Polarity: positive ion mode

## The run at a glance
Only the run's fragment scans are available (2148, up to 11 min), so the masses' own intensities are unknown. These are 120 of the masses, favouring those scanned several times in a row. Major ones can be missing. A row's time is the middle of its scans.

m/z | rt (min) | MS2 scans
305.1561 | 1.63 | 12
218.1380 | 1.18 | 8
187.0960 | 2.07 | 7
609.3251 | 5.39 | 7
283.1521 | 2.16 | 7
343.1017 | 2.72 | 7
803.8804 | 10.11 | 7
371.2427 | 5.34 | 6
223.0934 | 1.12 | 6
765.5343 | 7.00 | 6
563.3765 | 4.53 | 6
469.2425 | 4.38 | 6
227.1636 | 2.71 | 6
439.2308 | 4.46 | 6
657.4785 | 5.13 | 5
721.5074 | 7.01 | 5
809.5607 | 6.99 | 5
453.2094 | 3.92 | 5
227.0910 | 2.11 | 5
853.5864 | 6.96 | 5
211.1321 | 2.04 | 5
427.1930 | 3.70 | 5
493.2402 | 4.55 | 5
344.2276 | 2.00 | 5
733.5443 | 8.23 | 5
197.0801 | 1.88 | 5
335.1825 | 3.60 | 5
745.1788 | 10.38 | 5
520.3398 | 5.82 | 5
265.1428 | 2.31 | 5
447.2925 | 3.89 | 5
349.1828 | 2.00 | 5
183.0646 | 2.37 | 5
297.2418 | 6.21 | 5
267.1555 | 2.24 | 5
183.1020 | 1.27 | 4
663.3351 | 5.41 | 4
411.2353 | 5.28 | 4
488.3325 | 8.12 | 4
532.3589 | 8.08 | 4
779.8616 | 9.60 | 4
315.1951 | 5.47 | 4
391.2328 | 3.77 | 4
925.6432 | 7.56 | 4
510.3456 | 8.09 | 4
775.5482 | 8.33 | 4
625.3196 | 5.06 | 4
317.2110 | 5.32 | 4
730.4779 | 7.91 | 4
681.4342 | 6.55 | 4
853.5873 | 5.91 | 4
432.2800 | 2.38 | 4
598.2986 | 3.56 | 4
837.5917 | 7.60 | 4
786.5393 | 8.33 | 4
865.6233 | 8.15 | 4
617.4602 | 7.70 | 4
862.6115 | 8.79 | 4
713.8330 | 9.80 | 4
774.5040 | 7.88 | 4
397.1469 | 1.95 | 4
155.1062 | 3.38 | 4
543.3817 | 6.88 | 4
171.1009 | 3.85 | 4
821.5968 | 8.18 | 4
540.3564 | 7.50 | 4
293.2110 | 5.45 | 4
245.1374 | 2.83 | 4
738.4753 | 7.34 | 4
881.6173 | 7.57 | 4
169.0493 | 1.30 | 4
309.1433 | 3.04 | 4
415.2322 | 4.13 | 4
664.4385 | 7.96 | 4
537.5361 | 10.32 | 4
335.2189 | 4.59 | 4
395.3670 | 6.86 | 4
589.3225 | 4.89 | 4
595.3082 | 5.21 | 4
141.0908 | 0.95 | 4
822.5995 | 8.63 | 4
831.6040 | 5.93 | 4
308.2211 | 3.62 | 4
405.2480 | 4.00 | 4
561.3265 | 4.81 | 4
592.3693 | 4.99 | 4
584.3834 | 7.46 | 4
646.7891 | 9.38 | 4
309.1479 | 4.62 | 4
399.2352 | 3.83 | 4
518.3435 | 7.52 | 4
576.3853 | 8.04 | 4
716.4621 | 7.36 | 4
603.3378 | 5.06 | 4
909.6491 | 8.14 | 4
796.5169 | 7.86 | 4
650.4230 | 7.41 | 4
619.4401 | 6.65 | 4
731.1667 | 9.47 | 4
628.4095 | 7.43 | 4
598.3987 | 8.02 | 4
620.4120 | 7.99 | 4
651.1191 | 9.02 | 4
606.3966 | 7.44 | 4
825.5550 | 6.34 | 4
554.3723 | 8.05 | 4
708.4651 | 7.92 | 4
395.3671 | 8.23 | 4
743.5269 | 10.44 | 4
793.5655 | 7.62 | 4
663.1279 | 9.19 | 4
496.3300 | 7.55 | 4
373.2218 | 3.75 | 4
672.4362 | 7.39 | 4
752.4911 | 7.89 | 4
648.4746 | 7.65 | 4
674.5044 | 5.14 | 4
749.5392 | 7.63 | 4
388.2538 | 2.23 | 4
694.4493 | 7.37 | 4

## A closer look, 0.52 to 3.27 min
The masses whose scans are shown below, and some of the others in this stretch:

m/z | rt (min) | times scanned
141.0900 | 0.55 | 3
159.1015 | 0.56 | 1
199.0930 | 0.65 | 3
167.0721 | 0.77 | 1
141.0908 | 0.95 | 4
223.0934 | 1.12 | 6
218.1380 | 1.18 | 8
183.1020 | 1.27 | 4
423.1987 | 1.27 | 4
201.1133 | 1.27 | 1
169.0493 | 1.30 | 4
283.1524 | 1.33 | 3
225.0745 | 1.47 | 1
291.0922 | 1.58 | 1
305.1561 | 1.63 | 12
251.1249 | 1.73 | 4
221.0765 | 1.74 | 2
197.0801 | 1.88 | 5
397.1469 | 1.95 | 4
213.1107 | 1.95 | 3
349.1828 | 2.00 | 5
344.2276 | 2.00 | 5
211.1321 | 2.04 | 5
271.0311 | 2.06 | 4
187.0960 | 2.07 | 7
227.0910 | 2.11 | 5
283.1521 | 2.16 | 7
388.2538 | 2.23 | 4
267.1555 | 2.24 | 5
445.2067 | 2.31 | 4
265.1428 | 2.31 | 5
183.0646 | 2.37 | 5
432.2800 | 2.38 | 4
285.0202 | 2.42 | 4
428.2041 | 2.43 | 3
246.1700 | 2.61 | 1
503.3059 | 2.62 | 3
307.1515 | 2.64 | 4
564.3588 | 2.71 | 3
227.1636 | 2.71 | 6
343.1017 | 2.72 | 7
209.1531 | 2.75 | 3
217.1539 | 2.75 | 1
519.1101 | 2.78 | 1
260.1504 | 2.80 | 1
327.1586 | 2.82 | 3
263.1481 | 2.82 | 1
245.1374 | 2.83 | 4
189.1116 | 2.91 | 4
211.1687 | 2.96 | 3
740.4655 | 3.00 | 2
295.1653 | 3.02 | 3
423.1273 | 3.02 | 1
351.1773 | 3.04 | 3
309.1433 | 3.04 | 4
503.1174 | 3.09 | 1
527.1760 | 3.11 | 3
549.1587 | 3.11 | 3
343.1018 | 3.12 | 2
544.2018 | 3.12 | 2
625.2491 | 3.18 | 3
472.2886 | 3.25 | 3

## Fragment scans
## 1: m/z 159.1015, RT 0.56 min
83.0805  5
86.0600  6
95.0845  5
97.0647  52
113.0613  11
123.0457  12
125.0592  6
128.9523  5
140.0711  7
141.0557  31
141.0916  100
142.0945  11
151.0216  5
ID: Likely formula C8H14O3 ([M+H]+, ion C8H15O3+). This scan alone may not settle the call.
Assigned peaks: 95.0845: C7H11+ (CH2O2 + H2O lost); 97.0647: C6H9O+ (C2H6O2 lost); 125.0592: C7H9O2+; 141.0916: C8H13O2+ (H2O lost)

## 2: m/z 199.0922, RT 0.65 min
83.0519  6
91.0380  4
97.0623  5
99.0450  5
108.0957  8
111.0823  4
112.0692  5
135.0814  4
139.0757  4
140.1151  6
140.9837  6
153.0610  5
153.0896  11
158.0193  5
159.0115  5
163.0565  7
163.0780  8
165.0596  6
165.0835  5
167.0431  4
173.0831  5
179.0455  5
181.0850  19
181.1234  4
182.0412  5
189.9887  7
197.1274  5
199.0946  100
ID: Small ions: 91.0380 C3H7O3+.

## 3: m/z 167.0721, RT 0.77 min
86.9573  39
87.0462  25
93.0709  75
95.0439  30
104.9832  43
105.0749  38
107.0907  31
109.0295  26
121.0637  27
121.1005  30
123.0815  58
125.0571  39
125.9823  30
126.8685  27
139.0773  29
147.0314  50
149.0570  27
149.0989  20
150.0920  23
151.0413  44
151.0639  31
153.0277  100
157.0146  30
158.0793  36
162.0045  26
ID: Neutral losses: CO to 139.0773, CO2 to 123.0815, C2H2O3 to 93.0709.

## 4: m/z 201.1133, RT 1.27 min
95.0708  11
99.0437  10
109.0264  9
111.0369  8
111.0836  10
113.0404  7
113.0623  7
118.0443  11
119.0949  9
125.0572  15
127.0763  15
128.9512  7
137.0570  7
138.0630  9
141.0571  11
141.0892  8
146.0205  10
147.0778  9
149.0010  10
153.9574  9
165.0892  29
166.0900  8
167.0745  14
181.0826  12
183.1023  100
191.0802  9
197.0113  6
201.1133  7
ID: Neutral losses: H2O to 183.1023. Small ions: 99.0437 C5H7O2+.

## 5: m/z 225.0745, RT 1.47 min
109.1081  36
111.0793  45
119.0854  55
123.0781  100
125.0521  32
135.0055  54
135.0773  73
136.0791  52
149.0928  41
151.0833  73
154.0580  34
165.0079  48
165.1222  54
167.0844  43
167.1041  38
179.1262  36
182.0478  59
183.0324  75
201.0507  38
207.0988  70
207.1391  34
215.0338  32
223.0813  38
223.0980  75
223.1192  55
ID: Tentative composition C11H13O5+. May be an in-source fragment.

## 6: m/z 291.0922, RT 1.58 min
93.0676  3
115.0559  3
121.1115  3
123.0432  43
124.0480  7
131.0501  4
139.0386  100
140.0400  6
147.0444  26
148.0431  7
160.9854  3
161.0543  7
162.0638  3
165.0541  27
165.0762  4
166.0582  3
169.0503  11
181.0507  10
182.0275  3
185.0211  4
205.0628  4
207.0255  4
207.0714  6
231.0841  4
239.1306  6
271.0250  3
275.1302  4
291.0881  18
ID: Small ions: 169.0503 C9H5N4+.

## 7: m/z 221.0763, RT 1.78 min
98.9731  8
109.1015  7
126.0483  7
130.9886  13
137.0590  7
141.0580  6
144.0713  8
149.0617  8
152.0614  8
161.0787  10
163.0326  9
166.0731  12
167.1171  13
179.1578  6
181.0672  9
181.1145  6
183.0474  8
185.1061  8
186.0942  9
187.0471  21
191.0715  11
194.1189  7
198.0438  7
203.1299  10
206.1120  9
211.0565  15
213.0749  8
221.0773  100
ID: Unknown.

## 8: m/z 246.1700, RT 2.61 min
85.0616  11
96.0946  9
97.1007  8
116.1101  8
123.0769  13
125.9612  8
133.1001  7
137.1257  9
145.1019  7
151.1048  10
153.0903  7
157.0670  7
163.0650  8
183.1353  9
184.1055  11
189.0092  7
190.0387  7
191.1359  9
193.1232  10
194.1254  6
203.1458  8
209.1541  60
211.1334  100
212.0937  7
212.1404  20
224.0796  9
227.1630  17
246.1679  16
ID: Tentative composition C12H24NO4+.

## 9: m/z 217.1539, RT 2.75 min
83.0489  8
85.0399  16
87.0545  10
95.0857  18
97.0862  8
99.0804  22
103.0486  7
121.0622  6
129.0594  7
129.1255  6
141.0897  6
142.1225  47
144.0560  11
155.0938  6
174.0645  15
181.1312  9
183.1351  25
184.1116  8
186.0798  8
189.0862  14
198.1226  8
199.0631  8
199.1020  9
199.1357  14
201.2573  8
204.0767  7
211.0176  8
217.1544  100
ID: Tentative composition C10H21N2O3+. This scan alone may not settle the call.

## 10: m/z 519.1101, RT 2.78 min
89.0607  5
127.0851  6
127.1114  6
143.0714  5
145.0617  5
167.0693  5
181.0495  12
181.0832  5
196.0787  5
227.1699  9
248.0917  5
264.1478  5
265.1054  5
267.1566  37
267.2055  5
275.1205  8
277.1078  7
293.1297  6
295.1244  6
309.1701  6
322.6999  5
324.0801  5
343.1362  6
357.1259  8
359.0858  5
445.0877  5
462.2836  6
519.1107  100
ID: Tentative composition C22H24NaO13+. This scan alone may not settle the call.

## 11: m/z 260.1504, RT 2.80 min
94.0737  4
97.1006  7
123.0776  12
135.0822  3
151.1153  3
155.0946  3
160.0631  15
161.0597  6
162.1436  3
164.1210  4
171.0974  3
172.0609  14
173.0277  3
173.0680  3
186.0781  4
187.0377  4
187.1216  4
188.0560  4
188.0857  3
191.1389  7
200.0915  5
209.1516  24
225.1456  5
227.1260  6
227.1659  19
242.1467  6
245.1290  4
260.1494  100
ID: Tentative composition C13H18N5O+. This scan alone may not settle the call.

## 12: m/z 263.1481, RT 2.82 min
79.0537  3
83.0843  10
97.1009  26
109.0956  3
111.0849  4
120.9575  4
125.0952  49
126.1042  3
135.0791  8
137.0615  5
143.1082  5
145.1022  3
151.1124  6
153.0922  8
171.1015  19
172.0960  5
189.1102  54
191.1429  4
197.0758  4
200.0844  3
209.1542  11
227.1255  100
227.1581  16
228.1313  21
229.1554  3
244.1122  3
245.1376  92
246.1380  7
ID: Tentative composition C12H23O6+. This scan alone may not settle the call.

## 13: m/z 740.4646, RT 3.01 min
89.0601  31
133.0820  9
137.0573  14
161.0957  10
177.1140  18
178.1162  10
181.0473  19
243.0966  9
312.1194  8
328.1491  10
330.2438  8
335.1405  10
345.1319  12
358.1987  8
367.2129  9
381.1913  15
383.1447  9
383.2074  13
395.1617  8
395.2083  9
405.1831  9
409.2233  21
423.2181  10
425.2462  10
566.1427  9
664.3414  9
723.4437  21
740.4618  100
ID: Tentative composition C32H70NO17+. This scan alone may not settle the call.

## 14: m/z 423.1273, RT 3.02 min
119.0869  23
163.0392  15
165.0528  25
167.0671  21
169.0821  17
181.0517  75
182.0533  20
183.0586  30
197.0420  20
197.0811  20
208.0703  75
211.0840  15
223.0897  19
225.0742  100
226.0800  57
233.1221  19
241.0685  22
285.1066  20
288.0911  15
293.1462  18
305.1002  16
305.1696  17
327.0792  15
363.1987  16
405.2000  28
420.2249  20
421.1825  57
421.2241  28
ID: Tentative composition C20H23O10+. This scan alone may not settle the call.

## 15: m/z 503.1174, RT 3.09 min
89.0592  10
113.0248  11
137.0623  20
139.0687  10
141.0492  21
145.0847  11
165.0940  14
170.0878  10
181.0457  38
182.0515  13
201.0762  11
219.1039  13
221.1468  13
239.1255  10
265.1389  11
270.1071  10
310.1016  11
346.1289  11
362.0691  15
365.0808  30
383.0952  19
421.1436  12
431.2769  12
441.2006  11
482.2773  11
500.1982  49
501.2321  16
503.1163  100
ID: Small ions: 89.0592 C4H9O2+.

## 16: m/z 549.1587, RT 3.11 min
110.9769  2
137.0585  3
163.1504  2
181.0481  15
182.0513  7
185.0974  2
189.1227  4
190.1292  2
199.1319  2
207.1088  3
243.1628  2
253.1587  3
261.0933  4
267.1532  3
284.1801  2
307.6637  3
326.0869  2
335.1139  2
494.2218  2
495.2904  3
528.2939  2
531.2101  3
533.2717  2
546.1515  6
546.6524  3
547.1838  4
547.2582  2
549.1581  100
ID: Ion formula C24H30NaO13+; adduct and structure open. Another ion of the same compound would help confirm this.

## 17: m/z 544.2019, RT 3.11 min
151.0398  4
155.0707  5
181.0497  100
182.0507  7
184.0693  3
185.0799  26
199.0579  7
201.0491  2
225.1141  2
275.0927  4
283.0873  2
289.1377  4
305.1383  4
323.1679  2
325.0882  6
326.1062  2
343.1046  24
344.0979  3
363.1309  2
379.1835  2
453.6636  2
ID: [M+NH4]+ of C24H30O13; a weak lead is COc1cc(C(=O)OCC2OC(Oc3cc(OC)c(OC)c(OC)c3)C(O)C(O)C2O)cc(OC)c1O or something close to it. Likely class: Tannins.
Candidates for C24H30O13 [M+NH4]+, with the chance of each: COc1cc(C(=O)OCC2OC(Oc3cc(OC)c(OC)c(OC)c3)C(O)C(O)C2O)cc(OC)c1O, p=38%; something else, p=62%
Assigned peaks: 155.0707: C8H11O3+; 181.0497: C9H9O4+; 185.0799: C9H13O4+; 305.1383: C17H21O5+

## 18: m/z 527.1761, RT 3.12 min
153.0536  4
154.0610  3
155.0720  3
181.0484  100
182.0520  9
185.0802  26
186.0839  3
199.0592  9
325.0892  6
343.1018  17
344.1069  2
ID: Comes out with scan 17, and together they fit one molecule, C24H30O13, as [M+NH4]+ there and [M+H]+ here. [M+H]+ of C24H30O13; a weak lead is COc1cc(C(=O)OCC2OC(Oc3cc(OC)c(OC)c(OC)c3)C(O)C(O)C2O)cc(OC)c1O or something close to it. Likely class: Tannins.
Candidates for C24H30O13 [M+H]+, with the chance of each: COc1cc(C(=O)OCC2OC(Oc3cc(OC)c(OC)c(OC)c3)C(O)C(O)C2O)cc(OC)c1O, p=12%; COc1cc(OC)c(OC2OC(COC(=O)c3cc(OC)c(O)c(OC)c3)C(O)C(O)C2O)c(OC)c1 (in silico), p=4%; something else, p=84%
Assigned peaks: 153.0536: C8H9O3+; 181.0484: C9H9O4+; 185.0802: C9H13O4+; 199.0592: C9H11O5+; 343.1018: C15H19O9+

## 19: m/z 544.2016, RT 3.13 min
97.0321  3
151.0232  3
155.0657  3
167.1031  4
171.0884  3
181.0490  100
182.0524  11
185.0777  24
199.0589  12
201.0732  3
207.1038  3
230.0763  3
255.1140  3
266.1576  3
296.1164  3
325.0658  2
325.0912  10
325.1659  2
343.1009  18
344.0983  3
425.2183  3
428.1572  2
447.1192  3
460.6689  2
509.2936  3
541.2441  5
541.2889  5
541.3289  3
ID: [M+NH4]+ of C24H30O13; a weak lead is COc1cc(C(=O)OCC2OC(Oc3cc(OC)c(OC)c(OC)c3)C(O)C(O)C2O)cc(OC)c1O or something close to it. Likely class: Tannins.
Candidates for C24H30O13 [M+NH4]+, with the chance of each: COc1cc(C(=O)OCC2OC(Oc3cc(OC)c(OC)c(OC)c3)C(O)C(O)C2O)cc(OC)c1O, p=38%; something else, p=62%
Assigned peaks: 181.0490: C9H9O4+; 199.0589: C9H11O5+; 325.0912: C15H17O8+; 343.1009: C15H19O9+

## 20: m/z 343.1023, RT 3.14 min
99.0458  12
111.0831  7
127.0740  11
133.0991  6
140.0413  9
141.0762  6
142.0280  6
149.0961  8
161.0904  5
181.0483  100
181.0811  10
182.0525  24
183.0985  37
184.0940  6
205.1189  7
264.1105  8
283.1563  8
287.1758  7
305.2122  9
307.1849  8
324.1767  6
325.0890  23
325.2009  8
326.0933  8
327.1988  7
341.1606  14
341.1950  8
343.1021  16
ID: Tentative composition C15H19O9+.

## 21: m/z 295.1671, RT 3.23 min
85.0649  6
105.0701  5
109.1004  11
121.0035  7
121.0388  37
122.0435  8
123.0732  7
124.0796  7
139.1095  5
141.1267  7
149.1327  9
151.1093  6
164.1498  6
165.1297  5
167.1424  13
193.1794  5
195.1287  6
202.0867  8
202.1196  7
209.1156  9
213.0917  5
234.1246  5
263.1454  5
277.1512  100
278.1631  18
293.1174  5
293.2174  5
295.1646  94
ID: Small ions: 167.1424 C11H19O+, 149.1327 C11H17+, 109.1004 C8H13+, 105.0701 C8H9+, 85.0649 C5H9O+.

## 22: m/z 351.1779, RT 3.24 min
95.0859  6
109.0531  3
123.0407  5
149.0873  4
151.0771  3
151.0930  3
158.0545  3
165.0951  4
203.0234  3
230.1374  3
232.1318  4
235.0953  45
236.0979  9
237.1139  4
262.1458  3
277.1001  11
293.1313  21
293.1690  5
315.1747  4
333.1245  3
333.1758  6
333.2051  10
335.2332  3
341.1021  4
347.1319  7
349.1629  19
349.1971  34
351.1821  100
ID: Tentative composition C17H28NaO6+. This scan alone may not settle the call.

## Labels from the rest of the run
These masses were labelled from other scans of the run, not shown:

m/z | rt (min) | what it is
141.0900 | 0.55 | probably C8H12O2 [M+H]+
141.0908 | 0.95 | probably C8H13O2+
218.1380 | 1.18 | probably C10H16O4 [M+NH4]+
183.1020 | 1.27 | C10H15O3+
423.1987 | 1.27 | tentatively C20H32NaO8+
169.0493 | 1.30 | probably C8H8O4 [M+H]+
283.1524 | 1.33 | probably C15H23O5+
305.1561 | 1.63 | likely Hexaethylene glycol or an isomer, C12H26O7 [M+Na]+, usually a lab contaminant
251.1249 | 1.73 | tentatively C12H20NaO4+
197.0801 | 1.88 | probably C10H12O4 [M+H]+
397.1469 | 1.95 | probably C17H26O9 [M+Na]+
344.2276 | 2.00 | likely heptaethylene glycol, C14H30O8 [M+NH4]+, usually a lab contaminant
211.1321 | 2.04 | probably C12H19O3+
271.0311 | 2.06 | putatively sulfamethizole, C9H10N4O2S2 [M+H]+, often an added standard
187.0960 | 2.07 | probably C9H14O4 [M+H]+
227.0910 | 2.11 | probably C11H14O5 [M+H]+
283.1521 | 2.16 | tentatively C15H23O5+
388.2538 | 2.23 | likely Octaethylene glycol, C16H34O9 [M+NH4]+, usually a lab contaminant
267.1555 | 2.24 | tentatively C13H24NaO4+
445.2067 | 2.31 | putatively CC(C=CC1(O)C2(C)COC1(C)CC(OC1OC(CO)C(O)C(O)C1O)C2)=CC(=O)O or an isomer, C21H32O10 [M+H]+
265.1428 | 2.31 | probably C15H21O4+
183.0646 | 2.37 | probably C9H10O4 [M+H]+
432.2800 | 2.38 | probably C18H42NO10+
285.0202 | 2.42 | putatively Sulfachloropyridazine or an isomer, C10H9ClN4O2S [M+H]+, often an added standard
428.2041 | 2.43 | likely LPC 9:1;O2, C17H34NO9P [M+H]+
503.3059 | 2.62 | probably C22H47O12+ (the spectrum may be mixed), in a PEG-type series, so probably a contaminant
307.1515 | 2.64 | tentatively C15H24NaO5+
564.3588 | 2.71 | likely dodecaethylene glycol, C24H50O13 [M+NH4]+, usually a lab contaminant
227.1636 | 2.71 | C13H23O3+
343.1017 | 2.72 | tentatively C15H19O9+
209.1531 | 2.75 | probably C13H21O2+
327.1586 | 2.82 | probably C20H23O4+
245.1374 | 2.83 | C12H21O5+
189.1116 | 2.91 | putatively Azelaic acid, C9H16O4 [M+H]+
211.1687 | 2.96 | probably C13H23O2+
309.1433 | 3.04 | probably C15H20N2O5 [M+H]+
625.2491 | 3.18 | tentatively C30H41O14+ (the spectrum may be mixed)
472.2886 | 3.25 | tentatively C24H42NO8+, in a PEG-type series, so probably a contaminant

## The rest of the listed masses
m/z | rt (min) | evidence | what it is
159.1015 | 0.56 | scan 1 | probably C8H14O3 [M+H]+
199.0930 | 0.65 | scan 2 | unlabelled
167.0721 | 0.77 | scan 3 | unlabelled
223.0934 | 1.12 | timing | probably [M+Na]+ of the molecule that gives 218.1380 (C10H16O4)
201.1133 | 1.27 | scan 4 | unlabelled
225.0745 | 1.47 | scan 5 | tentatively C11H13O5+
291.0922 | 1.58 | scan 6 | unlabelled
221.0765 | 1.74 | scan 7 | unlabelled
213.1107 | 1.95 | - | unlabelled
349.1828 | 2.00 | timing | probably [M+Na]+ of the molecule that gives 344.2276 (likely heptaethylene glycol), usually a lab contaminant
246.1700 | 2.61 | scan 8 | tentatively C12H24NO4+
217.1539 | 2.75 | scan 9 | tentatively C10H21N2O3+
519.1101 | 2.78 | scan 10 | tentatively C22H24NaO13+
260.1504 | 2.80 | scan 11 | tentatively C13H18N5O+
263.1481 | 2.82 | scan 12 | tentatively C12H23O6+
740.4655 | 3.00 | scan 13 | tentatively C32H70NO17+, in a PEG-type series, so probably a contaminant
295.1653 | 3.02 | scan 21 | unlabelled
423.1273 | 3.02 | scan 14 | tentatively C20H23O10+
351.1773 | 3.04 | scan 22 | tentatively C17H28NaO6+
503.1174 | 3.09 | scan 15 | unlabelled
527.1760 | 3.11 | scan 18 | tentatively COc1cc(C(=O)OCC2OC(Oc3cc(OC)c(OC)c(OC)c3)C(O)C(O)C2O)cc(OC)c1O or an isomer, C24H30O13 [M+H]+
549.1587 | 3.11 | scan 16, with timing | probably [M+Na]+ of the molecule that gives 527.1760 (C24H30O13)
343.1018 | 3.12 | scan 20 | tentatively C15H19O9+
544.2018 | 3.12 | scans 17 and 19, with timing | probably [M+NH4]+ of the molecule that gives 527.1760 (C24H30O13)

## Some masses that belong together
- At 1.18 min, 2 masses probably come from one molecule, C10H16O4: 218.1380 [M+NH4]+ and 223.0934 [M+Na]+.
- At 2.00 min, 2 masses probably come from one molecule, likely heptaethylene glycol (C14H30O8), usually a lab contaminant: 344.2276 [M+NH4]+ and 349.1828 [M+Na]+.
- At 3.11 min, 3 masses probably come from one molecule, tentatively COc1cc(C(=O)OCC2OC(Oc3cc(OC)c(OC)c(OC)c3)C(O)C(O)C2O)cc(OC)c1O or an isomer (C24H30O13): 527.1760 [M+H]+, 549.1587 [M+Na]+ and 544.2018 [M+NH4]+.